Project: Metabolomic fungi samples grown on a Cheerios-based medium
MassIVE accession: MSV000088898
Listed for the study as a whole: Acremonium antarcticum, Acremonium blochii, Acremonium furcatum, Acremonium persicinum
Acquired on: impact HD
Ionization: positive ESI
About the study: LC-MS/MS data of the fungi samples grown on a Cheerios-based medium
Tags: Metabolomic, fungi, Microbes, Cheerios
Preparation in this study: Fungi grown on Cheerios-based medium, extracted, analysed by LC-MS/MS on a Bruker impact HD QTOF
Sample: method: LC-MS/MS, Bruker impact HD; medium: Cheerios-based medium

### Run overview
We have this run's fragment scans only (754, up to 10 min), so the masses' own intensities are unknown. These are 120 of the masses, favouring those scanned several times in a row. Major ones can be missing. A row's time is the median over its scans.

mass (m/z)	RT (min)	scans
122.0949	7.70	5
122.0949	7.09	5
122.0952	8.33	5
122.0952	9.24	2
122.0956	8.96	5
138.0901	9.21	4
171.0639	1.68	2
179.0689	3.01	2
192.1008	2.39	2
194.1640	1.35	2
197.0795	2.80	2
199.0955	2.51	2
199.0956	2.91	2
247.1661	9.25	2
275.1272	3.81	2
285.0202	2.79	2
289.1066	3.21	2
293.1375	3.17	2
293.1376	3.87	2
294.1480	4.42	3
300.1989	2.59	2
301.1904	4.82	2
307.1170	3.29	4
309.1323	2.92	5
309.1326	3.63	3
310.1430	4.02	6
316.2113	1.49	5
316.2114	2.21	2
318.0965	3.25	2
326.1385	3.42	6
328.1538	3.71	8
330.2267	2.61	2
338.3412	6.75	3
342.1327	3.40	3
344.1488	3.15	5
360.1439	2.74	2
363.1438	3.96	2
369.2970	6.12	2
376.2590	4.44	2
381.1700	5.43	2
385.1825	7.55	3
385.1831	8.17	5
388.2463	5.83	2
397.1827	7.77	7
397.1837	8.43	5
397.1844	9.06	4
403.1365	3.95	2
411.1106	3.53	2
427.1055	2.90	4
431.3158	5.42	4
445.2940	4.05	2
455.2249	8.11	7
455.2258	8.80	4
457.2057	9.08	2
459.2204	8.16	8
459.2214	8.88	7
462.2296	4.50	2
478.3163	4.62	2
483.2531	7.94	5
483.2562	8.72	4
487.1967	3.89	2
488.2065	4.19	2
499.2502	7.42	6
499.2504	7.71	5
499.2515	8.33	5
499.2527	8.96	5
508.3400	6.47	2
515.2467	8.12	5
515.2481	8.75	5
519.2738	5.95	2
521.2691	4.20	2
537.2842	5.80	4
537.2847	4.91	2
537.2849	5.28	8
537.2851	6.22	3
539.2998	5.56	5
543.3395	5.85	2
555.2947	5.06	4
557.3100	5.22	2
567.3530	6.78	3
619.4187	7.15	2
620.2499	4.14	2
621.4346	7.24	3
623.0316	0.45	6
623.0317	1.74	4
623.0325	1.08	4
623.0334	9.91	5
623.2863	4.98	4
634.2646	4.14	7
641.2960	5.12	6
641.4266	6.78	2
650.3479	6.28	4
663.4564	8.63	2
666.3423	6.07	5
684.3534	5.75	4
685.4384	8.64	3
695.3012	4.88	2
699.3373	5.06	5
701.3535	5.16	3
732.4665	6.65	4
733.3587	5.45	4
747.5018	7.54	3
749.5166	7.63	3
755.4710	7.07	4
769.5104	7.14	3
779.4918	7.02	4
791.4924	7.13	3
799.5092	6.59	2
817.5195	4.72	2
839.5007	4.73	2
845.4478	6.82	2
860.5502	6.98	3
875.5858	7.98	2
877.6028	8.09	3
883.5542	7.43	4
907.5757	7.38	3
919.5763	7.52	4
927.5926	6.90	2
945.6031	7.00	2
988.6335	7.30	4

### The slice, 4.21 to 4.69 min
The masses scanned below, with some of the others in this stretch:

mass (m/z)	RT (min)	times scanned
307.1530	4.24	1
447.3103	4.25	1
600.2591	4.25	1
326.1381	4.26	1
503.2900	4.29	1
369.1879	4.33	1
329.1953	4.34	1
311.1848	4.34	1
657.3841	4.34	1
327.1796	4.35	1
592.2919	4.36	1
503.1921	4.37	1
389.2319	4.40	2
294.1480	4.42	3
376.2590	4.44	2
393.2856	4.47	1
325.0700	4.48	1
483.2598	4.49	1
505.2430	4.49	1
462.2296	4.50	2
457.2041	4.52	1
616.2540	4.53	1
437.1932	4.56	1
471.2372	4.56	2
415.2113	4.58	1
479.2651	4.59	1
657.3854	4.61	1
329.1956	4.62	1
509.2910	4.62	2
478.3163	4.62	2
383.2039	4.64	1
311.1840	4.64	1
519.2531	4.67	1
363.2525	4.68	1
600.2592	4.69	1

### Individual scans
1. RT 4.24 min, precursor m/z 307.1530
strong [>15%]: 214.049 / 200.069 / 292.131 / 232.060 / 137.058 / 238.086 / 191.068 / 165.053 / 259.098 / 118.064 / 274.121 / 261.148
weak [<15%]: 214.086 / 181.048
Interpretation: Best ion formula, uncertain: C17H23O5+.

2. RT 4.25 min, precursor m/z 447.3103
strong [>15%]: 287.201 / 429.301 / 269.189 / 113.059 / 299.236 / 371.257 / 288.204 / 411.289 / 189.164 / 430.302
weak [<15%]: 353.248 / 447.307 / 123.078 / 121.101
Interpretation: Best ion formula, uncertain: C27H43O5+. This scan alone may not settle the call.

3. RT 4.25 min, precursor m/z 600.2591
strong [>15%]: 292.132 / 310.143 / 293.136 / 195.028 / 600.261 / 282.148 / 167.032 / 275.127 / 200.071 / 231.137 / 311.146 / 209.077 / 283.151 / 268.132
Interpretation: Tentative formulas, best first: C30H43NNaO8S+ 0.34; C23H42N3O15+ 0.27. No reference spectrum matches.

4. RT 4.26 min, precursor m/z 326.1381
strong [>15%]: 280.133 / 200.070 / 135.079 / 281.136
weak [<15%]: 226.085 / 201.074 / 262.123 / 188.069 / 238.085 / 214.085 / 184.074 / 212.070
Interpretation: Ion C19H20NO4+, likely [M+H]+ of C19H19NO4; structure open.

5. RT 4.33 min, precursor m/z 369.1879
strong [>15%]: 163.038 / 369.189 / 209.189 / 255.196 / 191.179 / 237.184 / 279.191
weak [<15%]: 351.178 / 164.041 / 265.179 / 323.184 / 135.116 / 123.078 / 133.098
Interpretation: Small ions: 135.116 C10H15+. No formula scored well. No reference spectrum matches.

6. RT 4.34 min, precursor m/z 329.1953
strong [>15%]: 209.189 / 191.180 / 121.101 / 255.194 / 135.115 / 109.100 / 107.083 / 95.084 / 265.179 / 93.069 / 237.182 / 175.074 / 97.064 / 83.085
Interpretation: CCCCCCCCCCC(C(=O)O)C1(C(=O)O)CCC(=O)O1 or a close isomer (C17H28O6, [M+H]+).
Peak assignments: 265.179: C16H25O3+ (loss of CH2O2 + H2O); 255.194: C15H27O3+ (loss of C2H2O3); 237.182: C15H25O2+ (loss of C2H4O4); 209.189: C14H25O+; 175.074: C11H11O2+; 135.115: C10H15+; 121.101: C9H13+; 109.100: C8H13+; 97.064: C6H9O+; 93.069: C7H9+; 83.085: C6H11+

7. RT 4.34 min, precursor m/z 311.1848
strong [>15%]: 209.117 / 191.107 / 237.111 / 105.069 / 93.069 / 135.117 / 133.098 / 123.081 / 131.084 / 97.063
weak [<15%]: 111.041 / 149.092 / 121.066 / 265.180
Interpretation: Ion C17H27O5+, likely [M+H]+ of C17H26O5; structure open.

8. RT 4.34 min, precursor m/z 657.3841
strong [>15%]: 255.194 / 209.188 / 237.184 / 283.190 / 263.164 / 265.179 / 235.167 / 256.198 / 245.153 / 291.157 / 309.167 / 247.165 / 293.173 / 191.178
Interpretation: Elutes with scan 6, and the two masses fit one molecule, C17H28O6, as [M+H]+ there and [2M+H]+ here. The ion is then C34H57O12+.
Peak assignments: 309.167: C17H25O5+; 293.173: C17H25O4+; 291.157: C17H23O4+; 283.190: C16H27O4+; 265.179: C16H25O3+; 255.194: C15H27O3+; 245.153: C16H21O2+; 237.184: C15H25O2+; 235.167: C15H23O2+; 209.188: C14H25O+; 191.178: C14H23+

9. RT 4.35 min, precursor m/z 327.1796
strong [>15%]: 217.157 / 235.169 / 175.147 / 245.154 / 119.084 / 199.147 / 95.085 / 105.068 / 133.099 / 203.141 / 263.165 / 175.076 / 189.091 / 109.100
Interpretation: Ion C17H27O6+, likely [M+H]+ of C17H26O6; structure open.
Peak assignments: 217.157: C15H21O+; 203.141: C14H19O+; 199.147: C15H19+; 175.147: C13H19+; 133.099: C10H13+; 119.084: C9H11+; 109.100: C8H13+; 105.068: C8H9+; 95.085: C7H11+
Ranked candidates for C17H26O6 [M+H]+: 2-(1-carboxyundec-10-enyl)-5-oxooxolane-2-carboxylic acid, C=CCCCCCCCCC(C(=O)O)C1(C(=O)O)CCC(=O)O1 (0.29); CCCCCCC1C=CC(C(C)C(=O)O)C(C(=O)O)C1C(=O)O (0.04); CCCCCCC1C=CC(CCC(=O)O)C(C(=O)O)C1C(=O)O (0.03); none of these (0.64)

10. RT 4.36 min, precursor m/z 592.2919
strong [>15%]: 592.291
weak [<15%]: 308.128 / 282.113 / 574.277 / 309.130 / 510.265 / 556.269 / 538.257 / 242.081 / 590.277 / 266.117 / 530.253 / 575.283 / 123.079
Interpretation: Mass differences fit H2O to 574.277, 2 H2O to 556.269, 3 H2O to 538.257. No formula scored well. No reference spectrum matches.

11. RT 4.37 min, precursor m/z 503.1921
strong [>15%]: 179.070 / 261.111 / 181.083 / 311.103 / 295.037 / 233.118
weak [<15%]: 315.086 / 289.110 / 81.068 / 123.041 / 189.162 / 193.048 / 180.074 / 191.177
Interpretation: Best ion formula, uncertain: C27H27N4O6+.
Peak assignments: 315.086: C18H11N4O2+; 311.103: C22H15O2+; 233.118: C17H15N+•; 193.048: C10H9O4+; 181.083: C8H11N3O2+•; 179.070: C10H11O3+; 81.068: C6H9+

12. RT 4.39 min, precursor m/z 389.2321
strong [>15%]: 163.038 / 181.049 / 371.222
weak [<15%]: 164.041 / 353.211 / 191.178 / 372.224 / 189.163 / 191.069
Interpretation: Tentatively Mer-NF5003E, CC1CCC2C(C)(C)C(O)CCC2(C)C12Cc1c(O)cc(CO)c(C=O)c1O2 or a related isomer (C23H32O5, [M+H]+).
Peak assignments: 191.178: C14H23+; 191.069: C11H11O3+; 189.163: C14H21+; 181.049: C9H9O4+; 163.038: C9H7O3+
Ranked candidates for C23H32O5 [M+H]+: Mer-NF5003E, CC1CCC2C(C)(C)C(O)CCC2(C)C12Cc1c(O)cc(CO)c(C=O)c1O2 (0.36); Myrothecisin D, CC1CCC2C(=CCC(O)C2(C)C)C1(C)Cc1c(O)cc(CO)c(C=O)c1O (0.19); CC1CCC2C(C)(C)C(O)CCC2(C)C12Cc1c(cc(CO)c(C=O)c1O)O2 (0.13); none of these (0.32)

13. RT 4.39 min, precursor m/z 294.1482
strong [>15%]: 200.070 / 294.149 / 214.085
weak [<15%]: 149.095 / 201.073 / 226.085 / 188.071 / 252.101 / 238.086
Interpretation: The ion is C19H20NO2+. Class: Pyridines and derivatives.
Peak assignments: 294.149: C19H20NO2+ (precursor); 252.101: C16H14NO2+ (loss of C3H6); 226.085: C14H12NO2+ (loss of C5H8); 214.085: C13H12NO2+ (loss of C6H8); 200.070: C12H10NO2+ (loss of C7H10); 149.095: C10H13O+

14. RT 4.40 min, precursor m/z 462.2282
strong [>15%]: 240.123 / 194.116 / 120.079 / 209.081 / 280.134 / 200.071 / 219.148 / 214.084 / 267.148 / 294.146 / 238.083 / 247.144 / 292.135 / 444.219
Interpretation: Small ions: 120.079 C8H10N+. Possible markers: 120.079 (phenylalanine immonium). No formula scored well. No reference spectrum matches.

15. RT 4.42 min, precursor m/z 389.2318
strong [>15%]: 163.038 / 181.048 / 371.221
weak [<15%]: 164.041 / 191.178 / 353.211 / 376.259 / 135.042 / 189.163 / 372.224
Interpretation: Tentatively Mer-NF5003E, CC1CCC2C(C)(C)C(O)CCC2(C)C12Cc1c(O)cc(CO)c(C=O)c1O2 or a related isomer (C23H32O5, [M+H]+).
Peak assignments: 191.178: C14H23+; 189.163: C14H21+; 181.048: C9H9O4+; 163.038: C9H7O3+; 135.042: C8H7O2+
Ranked candidates for C23H32O5 [M+H]+: Mer-NF5003E, CC1CCC2C(C)(C)C(O)CCC2(C)C12Cc1c(O)cc(CO)c(C=O)c1O2 (0.36); Myrothecisin D, CC1CCC2C(=CCC(O)C2(C)C)C1(C)Cc1c(O)cc(CO)c(C=O)c1O (0.19); CC1CCC2C(C)(C)C(O)CCC2(C)C12Cc1c(cc(CO)c(C=O)c1O)O2 (0.13); none of these (0.32)

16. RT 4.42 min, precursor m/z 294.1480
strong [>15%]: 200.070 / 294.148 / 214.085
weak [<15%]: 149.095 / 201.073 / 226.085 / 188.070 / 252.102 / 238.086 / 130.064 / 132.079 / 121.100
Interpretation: Ion C19H20NO2+, likely [M+H]+ of C19H19NO2; structure open. Class: Pyridines and derivatives.
Peak assignments: 294.148: C19H20NO2+ (precursor); 226.085: C14H12NO2+ (loss of C5H8); 214.085: C13H12NO2+ (loss of C6H8); 200.070: C12H10NO2+ (loss of C7H10); 188.070: C11H10NO2+; 149.095: C10H13O+; 132.079: C9H10N+; 130.064: C9H8N+; 121.100: C9H13+
Ranked candidates for C19H19NO2 [M+H]+: Citridone A, CC1=CC2(C)Oc3c(-c4ccccc4)c[nH]c(=O)c3C2C1C (0.13); tersone E, CC1=CC2(C)Oc3ncc(-c4ccccc4)c(O)c3C2C1C (0.07); none of these (0.80)

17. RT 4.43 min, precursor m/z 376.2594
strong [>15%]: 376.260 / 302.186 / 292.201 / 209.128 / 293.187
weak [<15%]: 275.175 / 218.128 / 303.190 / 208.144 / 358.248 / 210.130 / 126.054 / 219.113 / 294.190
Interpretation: Mass differences fit H2O to 358.248. Small ions: 126.054 C6H8NO2+. Tentative formulas, best first: C19H39NO4P+ 0.30. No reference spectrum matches.

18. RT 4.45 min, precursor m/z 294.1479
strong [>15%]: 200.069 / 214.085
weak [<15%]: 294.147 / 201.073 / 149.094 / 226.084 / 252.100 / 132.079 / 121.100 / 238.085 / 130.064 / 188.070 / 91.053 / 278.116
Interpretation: Ion C19H20NO2+, likely [M+H]+ of C19H19NO2; structure open. Class: Pyridines and derivatives.
Peak assignments: 294.147: C19H20NO2+ (precursor); 278.116: C18H16NO2+ (loss of CH4); 252.100: C16H14NO2+ (loss of C3H6); 238.085: C15H12NO2+ (loss of C4H8); 226.084: C14H12NO2+ (loss of C5H8); 214.085: C13H12NO2+ (loss of C6H8); 200.069: C12H10NO2+ (loss of C7H10); 188.070: C11H10NO2+; 149.094: C10H13O+; 132.079: C9H10N+; 130.064: C9H8N+; 121.100: C9H13+; 91.053: C7H7+
Ranked candidates for C19H19NO2 [M+H]+: Citridone A, CC1=CC2(C)Oc3c(-c4ccccc4)c[nH]c(=O)c3C2C1C (0.13); tersone E, CC1=CC2(C)Oc3ncc(-c4ccccc4)c(O)c3C2C1C (0.07); none of these (0.80)

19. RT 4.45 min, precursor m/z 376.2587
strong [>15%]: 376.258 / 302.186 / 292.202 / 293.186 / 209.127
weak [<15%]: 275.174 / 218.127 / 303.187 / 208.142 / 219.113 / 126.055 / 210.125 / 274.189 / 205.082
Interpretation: [M+H]+ of C21H33N3O3; best candidate, uncertain: CC(C)(C)C(=O)Nc1cc(NC(=O)C(C)(C)C)cc(NC(=O)C(C)(C)C)c1. Class: Benzene and substituted derivatives.
Peak assignments: 376.258: C21H34N3O3+ (precursor); 302.186: C19H26O3+•; 275.174: C16H23N2O2+; 274.189: C16H24N3O+; 218.127: C12H16N3O+; 209.127: C11H17N2O2+; 208.142: C11H18N3O+
Ranked candidates for C21H33N3O3 [M+H]+: CC(C)(C)C(=O)Nc1cc(NC(=O)C(C)(C)C)cc(NC(=O)C(C)(C)C)c1 (0.69); none of these (0.31)

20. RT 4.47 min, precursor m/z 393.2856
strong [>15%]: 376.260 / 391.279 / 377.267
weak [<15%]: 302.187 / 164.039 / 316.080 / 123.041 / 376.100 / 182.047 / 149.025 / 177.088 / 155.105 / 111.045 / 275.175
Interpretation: Elutes with scan 19, and the two masses fit one molecule, C21H33N3O3, as [M+H]+ there and [M+NH4]+ here. So this ion is probably C21H37N4O3+.

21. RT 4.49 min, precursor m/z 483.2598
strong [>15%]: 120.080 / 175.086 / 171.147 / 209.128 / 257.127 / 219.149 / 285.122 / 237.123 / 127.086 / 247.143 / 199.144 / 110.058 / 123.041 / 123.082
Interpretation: Small ions: 127.086 C6H11N2O+, 120.080 C8H10N+. Possible markers: 120.080 (phenylalanine immonium). No formula scored well. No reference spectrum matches.

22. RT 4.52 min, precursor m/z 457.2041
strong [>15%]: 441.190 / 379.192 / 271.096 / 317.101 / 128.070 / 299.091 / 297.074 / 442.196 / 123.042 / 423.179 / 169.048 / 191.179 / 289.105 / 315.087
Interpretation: Small ions: 128.070 C6H10NO2+. No formula scored well. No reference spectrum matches.

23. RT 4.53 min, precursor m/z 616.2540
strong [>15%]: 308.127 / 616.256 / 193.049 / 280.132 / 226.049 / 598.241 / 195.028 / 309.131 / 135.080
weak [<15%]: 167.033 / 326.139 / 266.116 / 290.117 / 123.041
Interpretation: Mass differences fit H2O to 598.241. Small ions: 135.080 C9H11O+. Tentative formulas, best first: C30H43NNaO9S+ 0.22. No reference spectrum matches.

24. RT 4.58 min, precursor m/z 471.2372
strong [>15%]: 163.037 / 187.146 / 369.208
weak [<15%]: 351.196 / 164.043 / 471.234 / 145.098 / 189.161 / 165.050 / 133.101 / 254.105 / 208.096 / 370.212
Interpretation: The ion is C27H35O7+. Class: Benzofurans.
Peak assignments: 471.234: C27H35O7+ (precursor); 189.161: C14H21+; 187.146: C14H19+; 163.037: C9H7O3+; 133.101: C10H13+

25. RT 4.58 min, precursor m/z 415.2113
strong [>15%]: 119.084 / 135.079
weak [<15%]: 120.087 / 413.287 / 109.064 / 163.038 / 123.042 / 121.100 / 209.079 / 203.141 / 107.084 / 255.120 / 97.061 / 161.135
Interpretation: The ion is C24H31O6+.
Peak assignments: 255.120: C13H19O5+; 209.079: C11H13O4+; 203.141: C14H19O+; 163.038: C9H7O3+; 135.079: C9H11O+; 121.100: C9H13+; 119.084: C9H11+; 109.064: C7H9O+

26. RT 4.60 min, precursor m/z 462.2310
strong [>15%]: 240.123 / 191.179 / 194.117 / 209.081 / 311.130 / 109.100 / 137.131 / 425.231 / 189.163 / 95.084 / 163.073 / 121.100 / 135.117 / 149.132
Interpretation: Small ions: 149.132 C11H17+, 137.131 C10H17+, 121.100 C9H13+, 109.100 C8H13+, 95.084 C7H11+. No formula scored well. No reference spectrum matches.

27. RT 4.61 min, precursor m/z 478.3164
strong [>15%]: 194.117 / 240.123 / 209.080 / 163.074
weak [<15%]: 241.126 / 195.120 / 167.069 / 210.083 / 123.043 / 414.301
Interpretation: Ion C27H44NO6+, likely [M+H]+ of C27H43NO6; structure open. Class: Macrolide lactams.
Peak assignments: 209.080: C11H13O4+; 194.117: C11H16NO2+; 167.069: C9H11O3+; 163.074: C10H11O2+
Ranked candidates for C27H43NO6 [M+H]+: CCCC(O)CC1CCC(C)CCCCC(=O)N(C)C(Cc2ccc(OCCO)cc2)C(=O)O1 (0.49); none of these (0.51)

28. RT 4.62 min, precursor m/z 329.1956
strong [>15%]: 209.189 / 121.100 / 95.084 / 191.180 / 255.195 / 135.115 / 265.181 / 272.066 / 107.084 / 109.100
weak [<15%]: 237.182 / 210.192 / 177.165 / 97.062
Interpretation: Formula C17H28O6, ion [M+H]+. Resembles 2-[(1S)-1-carboxyundecyl]-5-oxotetrahydrofuran-2-carboxylic acid (CCCCCCCCCCC(C(=O)O)C1(C(=O)O)CCC(=O)O1) but not peak for peak; possibly an isomer. Branching and double-bond position are not determined by this spectrum. Class: Carboxylic acids and derivatives.
Peak assignments: 255.195: C15H27O3+ (loss of C2H2O3); 237.182: C15H25O2+ (loss of C2H4O4); 209.189: C14H25O+; 135.115: C10H15+; 121.100: C9H13+; 109.100: C8H13+; 95.084: C7H11+

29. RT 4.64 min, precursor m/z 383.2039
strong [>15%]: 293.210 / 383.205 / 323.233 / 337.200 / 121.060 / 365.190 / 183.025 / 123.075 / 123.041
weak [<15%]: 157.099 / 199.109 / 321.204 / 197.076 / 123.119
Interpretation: Mass differences fit H2O to 365.190. Tentative formulas, best first: C18H32NaO7+ 0.19. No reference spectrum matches.

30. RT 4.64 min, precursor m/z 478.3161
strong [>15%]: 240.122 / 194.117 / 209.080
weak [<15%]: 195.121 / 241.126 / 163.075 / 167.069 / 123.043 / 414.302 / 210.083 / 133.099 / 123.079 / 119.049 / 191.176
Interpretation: Ion C27H44NO6+, likely [M+H]+ of C27H43NO6; structure open. Class: Macrolide lactams.
Peak assignments: 240.122: C12H18NO4+; 209.080: C11H13O4+; 167.069: C9H11O3+; 163.075: C10H11O2+; 133.099: C10H13+; 123.079: C8H11O+; 119.049: C8H7O+
Ranked candidates for C27H43NO6 [M+H]+: CCCC(O)CC1CCC(C)CCCCC(=O)N(C)C(Cc2ccc(OCCO)cc2)C(=O)O1 (0.49); none of these (0.51)

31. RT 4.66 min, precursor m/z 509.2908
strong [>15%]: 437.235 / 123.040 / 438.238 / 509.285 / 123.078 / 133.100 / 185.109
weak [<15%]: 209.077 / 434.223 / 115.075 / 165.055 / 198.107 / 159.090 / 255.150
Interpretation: Small ions: 159.090 C10H11N2+, 133.100 C10H13+, 115.075 C6H11O2+. No formula scored well. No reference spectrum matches.

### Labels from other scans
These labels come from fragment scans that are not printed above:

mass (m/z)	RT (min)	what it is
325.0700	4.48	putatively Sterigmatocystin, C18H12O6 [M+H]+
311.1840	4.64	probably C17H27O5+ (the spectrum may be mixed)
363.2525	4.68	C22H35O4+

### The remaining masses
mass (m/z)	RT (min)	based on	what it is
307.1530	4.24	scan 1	tentatively C17H23O5+
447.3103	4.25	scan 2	tentatively C27H43O5+
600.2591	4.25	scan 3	not assigned
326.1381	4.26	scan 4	probably C19H19NO4 [M+H]+
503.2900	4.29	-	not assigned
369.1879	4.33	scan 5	not assigned
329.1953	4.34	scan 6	CCCCCCCCCCC(C(=O)O)C1(C(=O)O)CCC(=O)O1 or an isomer, C17H28O6 [M+H]+
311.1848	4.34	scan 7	probably C17H26O5 [M+H]+
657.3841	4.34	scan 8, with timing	probably [2M+H]+ of the molecule that gives 329.1953 (CCCCCCCCCCC(C(=O)O)C1(C(=O)O)CCC(=O)O1 or an isomer)
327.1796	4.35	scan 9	probably C17H26O6 [M+H]+
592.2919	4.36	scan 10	not assigned
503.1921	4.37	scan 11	tentatively C27H27N4O6+
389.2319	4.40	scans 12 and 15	tentatively Mer-NF5003E or an isomer, C23H32O5 [M+H]+
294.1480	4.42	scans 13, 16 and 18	probably C19H19NO2 [M+H]+
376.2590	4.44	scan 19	tentatively CC(C)(C)C(=O)Nc1cc(NC(=O)C(C)(C)C)cc(NC(=O)C(C)(C)C)c1, C21H33N3O3 [M+H]+, usually a lab contaminant
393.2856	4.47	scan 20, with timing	probably [M+NH4]+ of the molecule that gives 376.2590 (C21H33N3O3), usually a lab contaminant
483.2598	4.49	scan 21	not assigned
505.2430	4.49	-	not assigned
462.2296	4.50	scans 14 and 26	not assigned
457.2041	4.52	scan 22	not assigned
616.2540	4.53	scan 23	not assigned
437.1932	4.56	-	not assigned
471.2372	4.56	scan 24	C27H35O7+
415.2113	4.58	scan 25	C24H31O6+
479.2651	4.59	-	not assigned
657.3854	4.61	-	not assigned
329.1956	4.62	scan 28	tentatively 2-[(1S)-1-carboxyundecyl]-5-oxotetrahydrofuran-2-carboxylic acid or an isomer, C17H28O6 [M+H]+
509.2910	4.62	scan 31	not assigned
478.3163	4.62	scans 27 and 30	probably C27H43NO6 [M+H]+
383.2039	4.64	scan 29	not assigned
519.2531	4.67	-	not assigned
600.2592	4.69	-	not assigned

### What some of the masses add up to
- At 4.34 min, 2 masses probably come from one molecule, CCCCCCCCCCC(C(=O)O)C1(C(=O)O)CCC(=O)O1 or an isomer (C17H28O6): 329.1953 [M+H]+ and 657.3841 [2M+H]+.
- At 4.44 min, 2 masses probably come from one molecule, tentatively CC(C)(C)C(=O)Nc1cc(NC(=O)C(C)(C)C)cc(NC(=O)C(C)(C)C)c1 (C21H33N3O3), usually a lab contaminant: 376.2590 [M+H]+ and 393.2856 [M+NH4]+.